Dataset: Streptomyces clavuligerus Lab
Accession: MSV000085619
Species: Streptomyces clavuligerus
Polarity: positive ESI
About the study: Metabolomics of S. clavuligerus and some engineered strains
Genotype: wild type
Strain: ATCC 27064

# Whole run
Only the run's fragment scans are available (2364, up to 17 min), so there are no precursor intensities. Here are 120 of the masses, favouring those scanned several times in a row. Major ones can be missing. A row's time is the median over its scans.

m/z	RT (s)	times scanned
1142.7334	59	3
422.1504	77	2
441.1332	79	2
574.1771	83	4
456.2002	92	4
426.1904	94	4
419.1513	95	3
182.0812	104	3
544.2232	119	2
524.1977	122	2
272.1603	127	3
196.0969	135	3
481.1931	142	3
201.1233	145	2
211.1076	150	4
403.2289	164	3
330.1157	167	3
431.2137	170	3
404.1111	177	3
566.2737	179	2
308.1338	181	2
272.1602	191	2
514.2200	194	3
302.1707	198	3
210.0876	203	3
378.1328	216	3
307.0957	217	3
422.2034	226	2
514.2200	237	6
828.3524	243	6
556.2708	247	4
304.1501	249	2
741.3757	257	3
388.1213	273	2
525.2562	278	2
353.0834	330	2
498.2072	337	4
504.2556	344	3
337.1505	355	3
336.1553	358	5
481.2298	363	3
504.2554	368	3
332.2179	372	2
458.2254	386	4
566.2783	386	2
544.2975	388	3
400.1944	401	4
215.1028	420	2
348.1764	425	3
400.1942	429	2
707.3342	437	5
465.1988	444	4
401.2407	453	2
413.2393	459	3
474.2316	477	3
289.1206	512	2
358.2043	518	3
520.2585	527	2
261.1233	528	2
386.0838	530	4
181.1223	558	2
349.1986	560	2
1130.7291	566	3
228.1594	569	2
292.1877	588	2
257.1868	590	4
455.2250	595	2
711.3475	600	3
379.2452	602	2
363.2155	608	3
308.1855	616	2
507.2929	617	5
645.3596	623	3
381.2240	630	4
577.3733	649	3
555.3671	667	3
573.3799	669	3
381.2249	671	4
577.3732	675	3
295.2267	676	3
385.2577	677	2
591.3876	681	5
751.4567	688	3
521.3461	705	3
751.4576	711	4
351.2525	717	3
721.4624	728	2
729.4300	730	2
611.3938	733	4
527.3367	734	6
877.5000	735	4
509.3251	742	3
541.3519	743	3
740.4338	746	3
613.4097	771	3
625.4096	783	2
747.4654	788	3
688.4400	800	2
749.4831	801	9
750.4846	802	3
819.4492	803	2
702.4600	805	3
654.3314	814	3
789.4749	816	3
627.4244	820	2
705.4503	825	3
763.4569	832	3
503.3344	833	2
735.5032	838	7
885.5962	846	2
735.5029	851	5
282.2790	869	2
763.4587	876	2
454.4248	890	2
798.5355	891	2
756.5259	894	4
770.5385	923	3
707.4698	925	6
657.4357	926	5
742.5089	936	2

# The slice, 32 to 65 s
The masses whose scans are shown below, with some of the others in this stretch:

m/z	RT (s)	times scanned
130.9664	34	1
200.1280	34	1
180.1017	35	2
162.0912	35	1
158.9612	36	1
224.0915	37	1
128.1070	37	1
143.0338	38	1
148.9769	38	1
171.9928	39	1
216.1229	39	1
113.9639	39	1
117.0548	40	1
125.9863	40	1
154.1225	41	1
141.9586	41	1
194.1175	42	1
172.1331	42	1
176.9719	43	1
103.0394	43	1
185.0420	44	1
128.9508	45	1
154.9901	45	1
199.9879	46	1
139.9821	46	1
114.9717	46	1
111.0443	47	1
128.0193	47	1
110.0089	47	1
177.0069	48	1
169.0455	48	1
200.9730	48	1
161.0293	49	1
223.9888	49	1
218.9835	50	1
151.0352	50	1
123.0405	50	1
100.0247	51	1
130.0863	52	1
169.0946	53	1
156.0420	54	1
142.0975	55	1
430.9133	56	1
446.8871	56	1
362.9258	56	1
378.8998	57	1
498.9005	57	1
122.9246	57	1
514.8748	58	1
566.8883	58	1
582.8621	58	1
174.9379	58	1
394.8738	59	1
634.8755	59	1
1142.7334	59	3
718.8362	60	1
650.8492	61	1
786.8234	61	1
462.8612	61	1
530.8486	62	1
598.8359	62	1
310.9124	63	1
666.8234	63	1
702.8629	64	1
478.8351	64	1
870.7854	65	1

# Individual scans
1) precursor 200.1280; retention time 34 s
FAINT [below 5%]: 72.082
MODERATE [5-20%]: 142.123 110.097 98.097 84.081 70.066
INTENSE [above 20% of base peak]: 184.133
The ion is C10H18NO3+.

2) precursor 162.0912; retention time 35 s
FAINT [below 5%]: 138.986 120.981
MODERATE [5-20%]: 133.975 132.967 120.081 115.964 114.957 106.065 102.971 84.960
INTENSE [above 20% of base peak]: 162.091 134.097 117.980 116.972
The ion is C10H12NO+.

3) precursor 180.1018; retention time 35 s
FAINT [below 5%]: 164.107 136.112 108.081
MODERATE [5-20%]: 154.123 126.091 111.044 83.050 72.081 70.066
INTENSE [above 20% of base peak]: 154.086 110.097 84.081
The ion is C10H14NO2+. (p = 0.98).
Peak formulas, by exact mass: 70.066 C4H8N+ (loss of C6H6O2) | 72.081 C4H10N+ (loss of C6H4O2) | 83.050 C5H7O+ (loss of C5H7NO) | 84.081 C5H10N+ (loss of C5H4O2) | 110.097 C7H12N+ (loss of C3H2O2) | 111.044 C6H7O2+ (loss of C4H7N) | 126.091 C7H12NO+ (loss of C3H2O) | 154.086 C8H12NO2+ (loss of C2H2)

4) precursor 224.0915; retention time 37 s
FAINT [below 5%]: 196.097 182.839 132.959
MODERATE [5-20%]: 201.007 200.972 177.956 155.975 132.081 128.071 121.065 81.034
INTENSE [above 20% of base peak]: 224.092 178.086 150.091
Ion C11H14NO4+, likely [M+H]+ of C11H13NO4; structure open. (p = 0.74).
Peak formulas, by exact mass: 81.034 C5H5O+ (loss of C6H9NO3) | 121.065 C8H9O+ (loss of C3H5NO3) | 128.071 C6H10NO2+ (loss of C5H4O2) | 132.081 C9H10N+ (loss of C2H4O4) | 150.091 C9H12NO+ (loss of C2H2O3) | 178.086 C10H12NO2+ (loss of CH2O2) | 196.097 C10H14NO3+ (loss of CO) | 224.092 C11H14NO4+ (precursor)

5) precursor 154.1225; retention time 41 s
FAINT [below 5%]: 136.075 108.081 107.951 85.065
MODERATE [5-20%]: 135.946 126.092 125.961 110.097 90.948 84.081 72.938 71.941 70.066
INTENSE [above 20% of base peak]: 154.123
The ion is C9H16NO+.

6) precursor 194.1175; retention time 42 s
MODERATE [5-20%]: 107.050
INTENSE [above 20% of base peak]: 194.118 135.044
Tentatively (4-carboxyphenyl)methyl-trimethylazanium, C[N+](C)(C)Cc1ccc(C(=O)O)cc1 or a related isomer (C11H16NO2, [M]+). (p = 0.52).
Structure candidates for C11H16NO2 [M]+, most likely first: 0.34 (4-carboxyphenyl)methyl-trimethylazanium, C[N+](C)(C)Cc1ccc(C(=O)O)cc1 | 0.06 (3-carboxyphenyl)methyl-trimethylazanium, C[N+](C)(C)Cc1cccc(C(=O)O)c1 | 0.60 other
Peak formulas, by exact mass: 107.050 C7H7O+ (loss of C4H9NO) | 135.044 C8H7O2+ (loss of C3H9N) | 194.118 C11H16NO2+ (precursor)

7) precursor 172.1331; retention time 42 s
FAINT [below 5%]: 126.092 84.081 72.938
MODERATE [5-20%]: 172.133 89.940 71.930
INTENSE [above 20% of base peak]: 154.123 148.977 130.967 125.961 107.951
The ion is C9H18NO2+. Much of the strong signal is not assigned to this ion.

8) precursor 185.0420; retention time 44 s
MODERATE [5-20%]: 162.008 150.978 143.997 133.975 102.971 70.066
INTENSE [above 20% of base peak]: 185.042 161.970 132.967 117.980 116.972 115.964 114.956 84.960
Likely inorganic or metal-containing ion. (p = 0.80)

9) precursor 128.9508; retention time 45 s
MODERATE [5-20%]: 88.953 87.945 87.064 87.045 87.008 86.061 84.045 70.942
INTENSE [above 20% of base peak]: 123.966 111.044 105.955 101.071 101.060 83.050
Unassigned.

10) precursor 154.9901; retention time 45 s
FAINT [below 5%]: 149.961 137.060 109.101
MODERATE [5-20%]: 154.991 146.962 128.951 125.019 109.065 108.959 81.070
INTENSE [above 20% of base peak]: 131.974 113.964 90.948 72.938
Likely inorganic or metal-containing ion. (p = 0.80)

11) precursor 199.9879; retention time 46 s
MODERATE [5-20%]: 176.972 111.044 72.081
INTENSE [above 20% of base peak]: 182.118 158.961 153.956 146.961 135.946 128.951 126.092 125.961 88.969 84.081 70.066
Likely inorganic or metal-containing ion. This scan alone may not settle the call. (p = 0.78)

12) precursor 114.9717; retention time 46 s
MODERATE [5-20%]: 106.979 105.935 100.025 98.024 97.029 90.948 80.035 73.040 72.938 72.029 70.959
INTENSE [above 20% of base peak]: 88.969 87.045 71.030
Unassigned.

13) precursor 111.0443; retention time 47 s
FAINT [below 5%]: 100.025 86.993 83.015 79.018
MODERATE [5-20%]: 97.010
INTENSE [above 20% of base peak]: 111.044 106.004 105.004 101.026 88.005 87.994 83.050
Tentative composition C6H7O2+. This spectrum alone may not be enough to confirm it. Much of the strong signal is not assigned to this ion.

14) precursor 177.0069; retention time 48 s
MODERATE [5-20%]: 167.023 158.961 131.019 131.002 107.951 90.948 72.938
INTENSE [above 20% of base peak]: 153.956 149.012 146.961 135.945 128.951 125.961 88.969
Likely iron adduct ion: FeC2H9N4O2+. (p = 0.91)

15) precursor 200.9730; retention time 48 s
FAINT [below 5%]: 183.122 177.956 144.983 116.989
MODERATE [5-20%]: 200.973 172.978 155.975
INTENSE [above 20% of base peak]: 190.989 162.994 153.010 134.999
Likely calcium adduct ion: CaC8H3NO3+. (p = 0.88)

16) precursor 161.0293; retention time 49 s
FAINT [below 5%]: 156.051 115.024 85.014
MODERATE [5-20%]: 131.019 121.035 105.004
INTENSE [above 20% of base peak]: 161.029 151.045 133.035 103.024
Likely magnesium adduct ion: MgC4H9O5+. (p = 0.94)

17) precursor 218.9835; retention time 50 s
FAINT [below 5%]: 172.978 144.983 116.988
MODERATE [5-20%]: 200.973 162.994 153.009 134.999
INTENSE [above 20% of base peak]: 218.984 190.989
Likely calcium adduct ion: CaC8H5NO4+. (p = 0.87)

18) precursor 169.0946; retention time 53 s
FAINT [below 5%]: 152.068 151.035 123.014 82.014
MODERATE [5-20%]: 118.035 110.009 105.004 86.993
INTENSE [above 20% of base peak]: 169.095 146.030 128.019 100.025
Likely magnesium adduct ion: MgC7H15NO2+. (p = 0.58)

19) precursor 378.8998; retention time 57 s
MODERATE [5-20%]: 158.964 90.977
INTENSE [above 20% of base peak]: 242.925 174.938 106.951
Likely inorganic or metal-containing ion. (p = 0.80)

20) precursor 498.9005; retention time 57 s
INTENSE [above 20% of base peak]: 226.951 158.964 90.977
Likely salt cluster ion. (p = 0.96)

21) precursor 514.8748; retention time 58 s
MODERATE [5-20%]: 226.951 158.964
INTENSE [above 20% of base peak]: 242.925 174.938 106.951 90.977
Likely inorganic or metal-containing ion. (p = 0.80)

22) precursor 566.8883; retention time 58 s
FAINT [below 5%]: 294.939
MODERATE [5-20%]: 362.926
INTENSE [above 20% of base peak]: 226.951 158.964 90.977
Likely salt cluster ion. (p = 0.80)

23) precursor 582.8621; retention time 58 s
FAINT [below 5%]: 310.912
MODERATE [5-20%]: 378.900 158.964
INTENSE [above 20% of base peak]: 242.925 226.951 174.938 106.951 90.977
Likely inorganic or metal-containing ion. (p = 0.80)

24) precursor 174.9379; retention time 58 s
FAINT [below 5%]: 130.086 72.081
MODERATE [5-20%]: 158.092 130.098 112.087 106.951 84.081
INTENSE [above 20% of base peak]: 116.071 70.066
Likely salt cluster ion: C2H2O4Na2K+. This scan alone may not settle the call. (p = 0.89)

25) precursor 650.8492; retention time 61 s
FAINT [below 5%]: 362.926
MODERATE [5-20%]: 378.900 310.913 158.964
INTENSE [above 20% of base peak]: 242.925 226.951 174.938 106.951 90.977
Likely inorganic or metal-containing ion. (p = 0.80)

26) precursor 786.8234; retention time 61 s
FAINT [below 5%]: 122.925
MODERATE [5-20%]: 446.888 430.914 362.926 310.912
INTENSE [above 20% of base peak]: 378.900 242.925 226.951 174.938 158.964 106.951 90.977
Likely salt cluster ion: C11H7O18F6Na9K+. (p = 0.91)

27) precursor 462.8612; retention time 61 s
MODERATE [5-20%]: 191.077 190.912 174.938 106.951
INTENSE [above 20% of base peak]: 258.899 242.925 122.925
Likely inorganic or metal-containing ion. (p = 0.80)

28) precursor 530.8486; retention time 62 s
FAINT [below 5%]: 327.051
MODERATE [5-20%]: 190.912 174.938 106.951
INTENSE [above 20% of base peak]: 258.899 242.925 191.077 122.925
Likely inorganic or metal-containing ion. (p = 0.80)

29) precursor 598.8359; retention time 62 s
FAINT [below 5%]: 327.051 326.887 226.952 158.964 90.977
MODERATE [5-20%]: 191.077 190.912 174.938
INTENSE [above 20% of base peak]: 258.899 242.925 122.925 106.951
Likely inorganic or metal-containing ion. (p = 0.80)

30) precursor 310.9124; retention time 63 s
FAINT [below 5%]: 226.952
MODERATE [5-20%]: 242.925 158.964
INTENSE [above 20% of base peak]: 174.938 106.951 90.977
Likely inorganic or metal-containing ion. (p = 0.80)

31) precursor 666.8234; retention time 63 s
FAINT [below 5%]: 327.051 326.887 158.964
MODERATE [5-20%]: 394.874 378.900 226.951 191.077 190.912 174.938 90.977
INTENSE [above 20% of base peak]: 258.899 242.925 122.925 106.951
Likely inorganic or metal-containing ion. (p = 0.80)

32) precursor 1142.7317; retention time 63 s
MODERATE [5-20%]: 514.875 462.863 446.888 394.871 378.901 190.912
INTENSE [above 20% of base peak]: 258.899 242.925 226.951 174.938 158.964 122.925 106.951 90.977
Likely salt cluster ion: C16H16O32Na15K2+. (p = 0.82)

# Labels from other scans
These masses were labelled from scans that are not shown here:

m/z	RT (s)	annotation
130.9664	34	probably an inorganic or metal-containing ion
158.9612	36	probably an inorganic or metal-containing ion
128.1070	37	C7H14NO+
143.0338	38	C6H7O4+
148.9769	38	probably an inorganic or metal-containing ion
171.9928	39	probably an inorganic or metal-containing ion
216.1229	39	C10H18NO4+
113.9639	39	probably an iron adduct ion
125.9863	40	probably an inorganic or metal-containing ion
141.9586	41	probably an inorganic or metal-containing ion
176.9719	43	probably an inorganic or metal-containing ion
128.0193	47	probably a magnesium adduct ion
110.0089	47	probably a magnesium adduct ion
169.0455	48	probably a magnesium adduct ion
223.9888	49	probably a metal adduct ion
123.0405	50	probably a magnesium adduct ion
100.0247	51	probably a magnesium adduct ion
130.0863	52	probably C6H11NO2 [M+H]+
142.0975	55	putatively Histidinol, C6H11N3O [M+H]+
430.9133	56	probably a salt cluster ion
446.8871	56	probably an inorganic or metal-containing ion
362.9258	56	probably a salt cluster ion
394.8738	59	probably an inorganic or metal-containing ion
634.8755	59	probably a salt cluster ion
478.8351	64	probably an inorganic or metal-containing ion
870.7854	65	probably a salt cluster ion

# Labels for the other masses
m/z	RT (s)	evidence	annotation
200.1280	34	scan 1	probably C10H18NO3+
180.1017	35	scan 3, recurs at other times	C10H14NO2+ (perhaps background, or a peak's tail)
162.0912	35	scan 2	probably C10H12NO+
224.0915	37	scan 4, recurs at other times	probably C11H13NO4 [M+H]+ (perhaps background, or a peak's tail)
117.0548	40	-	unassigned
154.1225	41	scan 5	probably C9H16NO+
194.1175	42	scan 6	tentatively (4-carboxyphenyl)methyl-trimethylazanium or an isomer, C11H16NO2 [M]+, usually a lab contaminant
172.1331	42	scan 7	probably C9H18NO2+ (the spectrum may be mixed)
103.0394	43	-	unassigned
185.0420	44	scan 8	probably an inorganic or metal-containing ion
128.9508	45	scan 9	unassigned
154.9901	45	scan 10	probably an inorganic or metal-containing ion
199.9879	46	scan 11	probably an inorganic or metal-containing ion
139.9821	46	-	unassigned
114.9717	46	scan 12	unassigned
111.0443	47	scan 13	tentatively C6H7O2+ (the spectrum may be mixed)
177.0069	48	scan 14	probably an iron adduct ion
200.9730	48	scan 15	probably a calcium adduct ion
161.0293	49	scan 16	probably a magnesium adduct ion
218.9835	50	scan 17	probably a calcium adduct ion
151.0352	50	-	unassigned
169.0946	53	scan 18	probably a magnesium adduct ion
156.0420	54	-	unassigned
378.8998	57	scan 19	probably an inorganic or metal-containing ion
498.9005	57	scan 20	probably a salt cluster ion
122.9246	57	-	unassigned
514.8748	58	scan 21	probably an inorganic or metal-containing ion
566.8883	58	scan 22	probably a salt cluster ion
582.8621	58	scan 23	probably an inorganic or metal-containing ion
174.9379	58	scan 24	probably a salt cluster ion
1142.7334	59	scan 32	probably a salt cluster ion
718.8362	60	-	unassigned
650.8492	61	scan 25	probably an inorganic or metal-containing ion
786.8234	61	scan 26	probably a salt cluster ion
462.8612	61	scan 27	probably an inorganic or metal-containing ion
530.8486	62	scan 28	probably an inorganic or metal-containing ion
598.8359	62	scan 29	probably an inorganic or metal-containing ion
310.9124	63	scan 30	probably an inorganic or metal-containing ion
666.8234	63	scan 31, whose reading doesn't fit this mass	unassigned
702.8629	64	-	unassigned